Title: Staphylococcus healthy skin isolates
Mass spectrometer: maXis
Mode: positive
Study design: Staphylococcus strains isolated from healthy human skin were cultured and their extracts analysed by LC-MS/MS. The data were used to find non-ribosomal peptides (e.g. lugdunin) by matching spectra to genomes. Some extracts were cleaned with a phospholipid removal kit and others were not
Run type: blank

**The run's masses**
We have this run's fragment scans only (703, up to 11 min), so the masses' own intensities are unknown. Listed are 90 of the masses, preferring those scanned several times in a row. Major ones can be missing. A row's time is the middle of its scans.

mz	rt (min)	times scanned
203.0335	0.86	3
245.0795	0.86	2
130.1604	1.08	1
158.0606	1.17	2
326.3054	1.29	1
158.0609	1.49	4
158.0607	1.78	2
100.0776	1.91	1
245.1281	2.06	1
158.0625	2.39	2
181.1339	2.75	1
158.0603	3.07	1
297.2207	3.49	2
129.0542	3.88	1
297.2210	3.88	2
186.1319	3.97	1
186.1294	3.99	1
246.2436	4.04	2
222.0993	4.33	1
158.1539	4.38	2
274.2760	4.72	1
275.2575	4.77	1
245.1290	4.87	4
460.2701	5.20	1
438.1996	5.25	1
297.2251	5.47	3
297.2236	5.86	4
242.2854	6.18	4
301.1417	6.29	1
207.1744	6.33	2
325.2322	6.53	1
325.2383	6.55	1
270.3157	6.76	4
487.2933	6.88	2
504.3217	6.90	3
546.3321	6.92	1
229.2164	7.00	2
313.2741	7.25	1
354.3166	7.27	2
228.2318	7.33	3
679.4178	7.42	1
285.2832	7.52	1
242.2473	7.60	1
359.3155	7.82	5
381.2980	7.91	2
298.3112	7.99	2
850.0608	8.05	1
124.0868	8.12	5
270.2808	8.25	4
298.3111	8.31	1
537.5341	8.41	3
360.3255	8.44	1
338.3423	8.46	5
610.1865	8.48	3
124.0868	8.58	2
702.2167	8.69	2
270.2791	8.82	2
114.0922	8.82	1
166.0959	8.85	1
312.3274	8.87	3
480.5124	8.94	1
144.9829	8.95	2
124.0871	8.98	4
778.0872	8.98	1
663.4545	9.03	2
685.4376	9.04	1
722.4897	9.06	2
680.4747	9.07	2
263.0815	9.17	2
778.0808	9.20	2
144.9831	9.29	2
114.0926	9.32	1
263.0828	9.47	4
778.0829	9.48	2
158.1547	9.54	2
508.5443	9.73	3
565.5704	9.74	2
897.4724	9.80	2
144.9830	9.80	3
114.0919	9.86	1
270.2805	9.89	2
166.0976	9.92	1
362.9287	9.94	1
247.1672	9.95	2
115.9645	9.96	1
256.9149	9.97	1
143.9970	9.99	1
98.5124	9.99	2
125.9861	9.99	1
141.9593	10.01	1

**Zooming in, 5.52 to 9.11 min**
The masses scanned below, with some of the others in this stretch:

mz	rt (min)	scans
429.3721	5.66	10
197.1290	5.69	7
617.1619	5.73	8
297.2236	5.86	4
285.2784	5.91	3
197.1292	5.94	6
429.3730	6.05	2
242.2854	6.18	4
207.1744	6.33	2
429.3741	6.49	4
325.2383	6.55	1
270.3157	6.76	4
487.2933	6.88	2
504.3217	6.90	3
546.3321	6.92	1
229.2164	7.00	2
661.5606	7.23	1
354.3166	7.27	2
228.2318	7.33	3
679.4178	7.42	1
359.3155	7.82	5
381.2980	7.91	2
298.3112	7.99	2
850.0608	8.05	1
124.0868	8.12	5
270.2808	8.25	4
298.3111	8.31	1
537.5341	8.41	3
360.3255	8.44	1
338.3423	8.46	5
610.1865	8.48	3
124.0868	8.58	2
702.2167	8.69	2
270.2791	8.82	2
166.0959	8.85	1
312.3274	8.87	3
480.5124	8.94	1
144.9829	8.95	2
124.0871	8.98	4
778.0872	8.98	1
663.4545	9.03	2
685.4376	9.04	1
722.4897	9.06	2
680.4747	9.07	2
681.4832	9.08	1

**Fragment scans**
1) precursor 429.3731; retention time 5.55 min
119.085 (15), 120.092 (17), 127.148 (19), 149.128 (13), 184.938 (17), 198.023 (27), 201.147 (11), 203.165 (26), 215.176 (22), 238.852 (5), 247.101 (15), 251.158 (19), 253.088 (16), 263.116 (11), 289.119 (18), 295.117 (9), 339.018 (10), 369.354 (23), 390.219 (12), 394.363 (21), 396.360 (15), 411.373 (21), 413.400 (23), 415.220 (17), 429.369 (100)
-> Mass differences fit C2H4O2 to 369.354. Fragments with one fitting formula: 127.148 C9H19+.

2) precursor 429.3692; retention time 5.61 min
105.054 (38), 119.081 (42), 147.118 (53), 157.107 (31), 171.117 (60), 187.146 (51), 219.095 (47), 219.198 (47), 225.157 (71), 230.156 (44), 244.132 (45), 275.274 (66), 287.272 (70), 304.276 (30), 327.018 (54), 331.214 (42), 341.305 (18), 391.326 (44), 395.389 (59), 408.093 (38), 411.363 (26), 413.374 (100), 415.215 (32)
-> Mass differences fit H2O to 411.363. Ranked ion formulas (unconfirmed): C24H49N2O4+, score 0.11.

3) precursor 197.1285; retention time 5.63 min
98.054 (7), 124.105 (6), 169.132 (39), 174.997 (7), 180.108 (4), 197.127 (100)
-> Tentative composition C10H17N2O2+.
Fragment ions:
  197.127 precursor
  169.132 C9H17N2O+ (CO lost)

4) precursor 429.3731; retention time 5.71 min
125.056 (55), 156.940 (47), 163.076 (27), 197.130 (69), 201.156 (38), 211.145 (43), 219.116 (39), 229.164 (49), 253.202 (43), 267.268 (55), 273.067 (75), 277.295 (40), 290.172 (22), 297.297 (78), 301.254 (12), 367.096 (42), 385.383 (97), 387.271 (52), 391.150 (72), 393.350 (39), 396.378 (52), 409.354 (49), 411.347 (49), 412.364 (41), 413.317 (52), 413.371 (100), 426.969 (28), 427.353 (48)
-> Mass differences fit 2 H2O to 393.350, CO2 to 385.383.

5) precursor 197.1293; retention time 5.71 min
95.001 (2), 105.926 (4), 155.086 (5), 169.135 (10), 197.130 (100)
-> Tentative composition C10H17N2O2+. This scan alone may not settle the call.

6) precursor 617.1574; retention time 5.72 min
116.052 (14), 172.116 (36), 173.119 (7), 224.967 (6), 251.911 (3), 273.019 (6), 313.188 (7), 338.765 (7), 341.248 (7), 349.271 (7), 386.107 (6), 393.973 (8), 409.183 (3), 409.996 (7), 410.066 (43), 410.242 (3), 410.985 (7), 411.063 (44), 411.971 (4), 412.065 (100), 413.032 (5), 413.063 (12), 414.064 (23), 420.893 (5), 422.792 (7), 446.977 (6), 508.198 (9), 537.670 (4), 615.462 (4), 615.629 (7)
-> No confident match or formula.

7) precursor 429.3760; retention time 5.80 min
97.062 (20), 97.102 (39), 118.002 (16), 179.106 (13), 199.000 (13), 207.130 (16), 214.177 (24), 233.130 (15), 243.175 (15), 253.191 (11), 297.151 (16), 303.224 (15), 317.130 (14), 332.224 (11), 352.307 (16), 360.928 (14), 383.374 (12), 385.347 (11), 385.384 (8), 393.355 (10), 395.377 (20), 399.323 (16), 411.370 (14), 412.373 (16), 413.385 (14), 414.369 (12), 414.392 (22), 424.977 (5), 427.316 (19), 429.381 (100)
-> Mass differences fit 2 H2O to 393.355, CO2 to 385.384, CH2O2 to 383.374. Fragments with one fitting formula: 97.102 C7H13+.

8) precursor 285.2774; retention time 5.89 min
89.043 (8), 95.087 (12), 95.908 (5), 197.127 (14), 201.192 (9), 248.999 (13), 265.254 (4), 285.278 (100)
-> Tentative composition C18H37O2+. This scan alone may not settle the call.

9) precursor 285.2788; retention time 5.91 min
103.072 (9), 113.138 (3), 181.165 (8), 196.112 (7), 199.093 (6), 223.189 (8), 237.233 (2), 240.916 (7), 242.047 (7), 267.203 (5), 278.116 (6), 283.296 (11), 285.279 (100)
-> Tentative composition C18H37O2+. This scan alone may not settle the call.

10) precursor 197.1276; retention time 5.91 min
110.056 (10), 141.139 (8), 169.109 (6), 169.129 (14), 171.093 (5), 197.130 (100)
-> Tentative composition C10H17N2O2+.

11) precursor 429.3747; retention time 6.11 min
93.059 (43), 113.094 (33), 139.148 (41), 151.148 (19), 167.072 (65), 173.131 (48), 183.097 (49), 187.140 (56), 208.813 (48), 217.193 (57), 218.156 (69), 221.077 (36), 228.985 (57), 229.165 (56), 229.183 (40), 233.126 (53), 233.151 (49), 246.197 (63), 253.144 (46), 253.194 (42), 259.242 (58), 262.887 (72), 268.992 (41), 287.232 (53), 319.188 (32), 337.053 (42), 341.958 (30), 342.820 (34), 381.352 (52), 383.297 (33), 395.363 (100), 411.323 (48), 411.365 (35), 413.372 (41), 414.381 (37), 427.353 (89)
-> Mass differences fit H2O to 411.365. Fragments with one fitting formula: 151.148 C11H19+, 139.148 C10H19+.

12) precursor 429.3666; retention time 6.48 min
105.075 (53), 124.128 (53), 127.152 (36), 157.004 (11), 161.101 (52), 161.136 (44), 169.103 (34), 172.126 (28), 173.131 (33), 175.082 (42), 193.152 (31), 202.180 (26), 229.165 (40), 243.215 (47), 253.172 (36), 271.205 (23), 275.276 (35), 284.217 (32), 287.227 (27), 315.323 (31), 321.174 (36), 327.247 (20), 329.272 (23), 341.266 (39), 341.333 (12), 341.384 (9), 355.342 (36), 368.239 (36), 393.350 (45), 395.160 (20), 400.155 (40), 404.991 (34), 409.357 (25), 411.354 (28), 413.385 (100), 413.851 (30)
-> Mass differences fit H2O to 411.354, HF to 409.357, 2 H2O to 393.350.

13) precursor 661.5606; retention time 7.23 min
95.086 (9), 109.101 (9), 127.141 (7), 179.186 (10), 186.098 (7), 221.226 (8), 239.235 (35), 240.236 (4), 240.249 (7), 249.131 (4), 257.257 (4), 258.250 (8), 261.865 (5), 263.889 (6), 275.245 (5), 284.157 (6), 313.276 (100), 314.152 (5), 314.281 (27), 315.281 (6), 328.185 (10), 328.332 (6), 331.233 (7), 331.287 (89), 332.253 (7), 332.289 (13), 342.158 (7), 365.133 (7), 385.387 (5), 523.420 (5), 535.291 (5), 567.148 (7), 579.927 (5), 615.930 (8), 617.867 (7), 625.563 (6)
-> The ion is C38H77O8+. Class: Glycerolipids.
Fragment ions:
  523.420 C28H59O8+
  331.287 C19H39O4+
  313.276 C19H37O3+
  239.235 C16H31O+
  221.226 C16H29+
  109.101 C8H13+
  95.086 C7H11+

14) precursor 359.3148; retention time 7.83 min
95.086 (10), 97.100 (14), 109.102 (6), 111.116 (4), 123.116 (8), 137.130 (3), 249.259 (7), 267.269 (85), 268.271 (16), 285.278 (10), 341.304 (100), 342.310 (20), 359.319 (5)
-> The ion is C21H43O4+. Class: Glycerolipids.
Fragment ions:
  359.319 precursor
  341.304 C21H41O3+ (H2O lost)
  285.278 C18H37O2+ (C3H6O2 lost)
  267.269 C18H35O+ (C3H8O3 lost)
  249.259 C18H33+
  123.116 C9H15+
  111.116 C8H15+
  109.102 C8H13+
  97.100 C7H13+
  95.086 C7H11+

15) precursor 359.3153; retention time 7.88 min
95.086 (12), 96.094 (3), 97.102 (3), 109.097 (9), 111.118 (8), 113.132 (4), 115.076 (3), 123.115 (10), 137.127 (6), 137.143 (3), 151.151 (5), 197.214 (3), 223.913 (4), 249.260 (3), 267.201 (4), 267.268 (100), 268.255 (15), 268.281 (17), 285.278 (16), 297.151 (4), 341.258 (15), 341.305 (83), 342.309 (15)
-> The ion is C21H43O4+. Class: Glycerolipids.
Fragment ions:
  341.305 C21H41O3+ (H2O lost)
  285.278 C18H37O2+ (C3H6O2 lost)
  267.268 C18H35O+ (C3H8O3 lost)
  123.115 C9H15+
  113.132 C8H17+
  111.118 C8H15+
  95.086 C7H11+

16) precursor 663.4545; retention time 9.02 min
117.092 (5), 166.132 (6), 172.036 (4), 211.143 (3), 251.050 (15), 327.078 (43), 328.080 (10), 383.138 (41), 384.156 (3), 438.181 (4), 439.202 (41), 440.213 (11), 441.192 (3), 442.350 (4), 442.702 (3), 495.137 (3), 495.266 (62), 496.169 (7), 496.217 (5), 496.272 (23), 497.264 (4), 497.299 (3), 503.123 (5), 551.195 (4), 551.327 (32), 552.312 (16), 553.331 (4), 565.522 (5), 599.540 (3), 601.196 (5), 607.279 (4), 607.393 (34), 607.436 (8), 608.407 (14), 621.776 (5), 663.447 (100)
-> Tentative: Tris(2,4-di-tert-butylphenyl)phosphate (C42H63O4P, [M+H]+), CC(C)(C)c1ccc(OP(=O)(Oc2ccc(C(C)(C)C)cc2C(C)(C)C)Oc2ccc(C(C)(C)C)cc2C(C)(C)C)c(C(C)(C)C)c1, or a close isomer. Belongs to Organic acids and derivatives / Organic phosphoric acids and derivatives.
Fragment ions:
  663.447 precursor
  607.393 C38H56O4P+ (C4H8 lost)
  551.327 C34H48O4P+
  495.266 C30H40O4P+
  439.202 C26H32O4P+
  383.138 C22H24O4P+

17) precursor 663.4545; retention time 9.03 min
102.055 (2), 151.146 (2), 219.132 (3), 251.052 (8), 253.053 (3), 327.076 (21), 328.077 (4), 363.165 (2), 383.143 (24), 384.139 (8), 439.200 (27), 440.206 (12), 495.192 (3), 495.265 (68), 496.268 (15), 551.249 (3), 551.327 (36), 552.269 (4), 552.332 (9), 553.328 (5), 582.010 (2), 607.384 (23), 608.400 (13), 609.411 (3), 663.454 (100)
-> Tentative: Tris(2,4-di-tert-butylphenyl)phosphate (C42H63O4P, [M+H]+), CC(C)(C)c1ccc(OP(=O)(Oc2ccc(C(C)(C)C)cc2C(C)(C)C)Oc2ccc(C(C)(C)C)cc2C(C)(C)C)c(C(C)(C)C)c1, or a close isomer. Belongs to Organic phosphoric acids and derivatives.
Fragment ions:
  663.454 precursor
  551.327 C34H48O4P+
  495.265 C30H40O4P+
  439.200 C26H32O4P+
  383.143 C22H24O4P+
  327.076 C18H16O4P+

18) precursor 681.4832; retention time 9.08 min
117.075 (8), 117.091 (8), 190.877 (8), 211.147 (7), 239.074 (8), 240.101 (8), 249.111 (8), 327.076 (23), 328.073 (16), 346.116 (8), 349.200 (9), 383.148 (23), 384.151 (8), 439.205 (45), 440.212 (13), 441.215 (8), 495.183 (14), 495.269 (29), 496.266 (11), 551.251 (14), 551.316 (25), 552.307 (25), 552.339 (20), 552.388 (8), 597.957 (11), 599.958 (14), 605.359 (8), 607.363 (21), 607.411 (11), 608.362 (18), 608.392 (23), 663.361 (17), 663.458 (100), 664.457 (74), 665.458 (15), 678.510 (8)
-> Tentative composition C42H67NO4P+. The selected precursor is its M+1 isotope peak.

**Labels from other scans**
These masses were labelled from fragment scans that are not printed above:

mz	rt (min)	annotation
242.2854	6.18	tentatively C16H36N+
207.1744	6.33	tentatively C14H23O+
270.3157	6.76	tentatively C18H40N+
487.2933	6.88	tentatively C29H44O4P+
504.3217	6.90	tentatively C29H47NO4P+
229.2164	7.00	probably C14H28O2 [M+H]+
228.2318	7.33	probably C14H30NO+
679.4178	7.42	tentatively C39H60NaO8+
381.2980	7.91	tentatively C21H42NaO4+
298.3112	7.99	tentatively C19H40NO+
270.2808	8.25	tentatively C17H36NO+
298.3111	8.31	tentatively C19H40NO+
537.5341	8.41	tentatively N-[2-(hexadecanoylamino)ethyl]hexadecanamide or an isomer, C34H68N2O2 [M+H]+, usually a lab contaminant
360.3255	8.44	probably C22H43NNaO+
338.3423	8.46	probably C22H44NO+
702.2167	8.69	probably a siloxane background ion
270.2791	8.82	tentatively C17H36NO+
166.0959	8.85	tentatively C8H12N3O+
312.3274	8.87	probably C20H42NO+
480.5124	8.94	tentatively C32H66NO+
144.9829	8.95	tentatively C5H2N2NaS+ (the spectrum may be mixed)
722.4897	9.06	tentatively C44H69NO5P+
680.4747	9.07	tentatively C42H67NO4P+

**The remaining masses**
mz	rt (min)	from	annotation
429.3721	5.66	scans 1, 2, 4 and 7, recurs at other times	unknown (perhaps background, or a peak's tail)
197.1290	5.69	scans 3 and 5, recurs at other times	tentatively C10H17N2O2+ (perhaps background, or a peak's tail)
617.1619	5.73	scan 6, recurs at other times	unknown (perhaps background, or a peak's tail)
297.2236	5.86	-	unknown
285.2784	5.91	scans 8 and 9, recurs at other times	tentatively C18H37O2+ (perhaps background, or a peak's tail)
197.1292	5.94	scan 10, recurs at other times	tentatively C10H17N2O2+ (perhaps background, or a peak's tail)
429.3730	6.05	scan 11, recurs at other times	unknown (perhaps background, or a peak's tail)
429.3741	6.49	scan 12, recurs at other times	unknown (perhaps background, or a peak's tail)
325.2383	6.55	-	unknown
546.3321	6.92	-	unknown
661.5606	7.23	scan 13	C38H77O8+
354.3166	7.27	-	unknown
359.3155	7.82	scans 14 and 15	C21H43O4+
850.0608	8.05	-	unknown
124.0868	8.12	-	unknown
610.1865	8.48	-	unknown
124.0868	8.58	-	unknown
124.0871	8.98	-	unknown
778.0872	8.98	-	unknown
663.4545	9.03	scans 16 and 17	tentatively Tris(2,4-di-tert-butylphenyl)phosphate or an isomer, C42H63O4P [M+H]+, usually a lab contaminant
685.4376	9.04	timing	probably [M+Na]+ of the molecule that gives 663.4545 (tentatively Tris(2,4-di-tert-butylphenyl)phosphate or an isomer), usually a lab contaminant
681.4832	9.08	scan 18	perhaps an isotope peak of C42H67NO4P+

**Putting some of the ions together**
- At 9.03 min, 2 masses probably come from one molecule, tentatively Tris(2,4-di-tert-butylphenyl)phosphate or an isomer (C42H63O4P), usually a lab contaminant: 663.4545 [M+H]+ and 685.4376 [M+Na]+.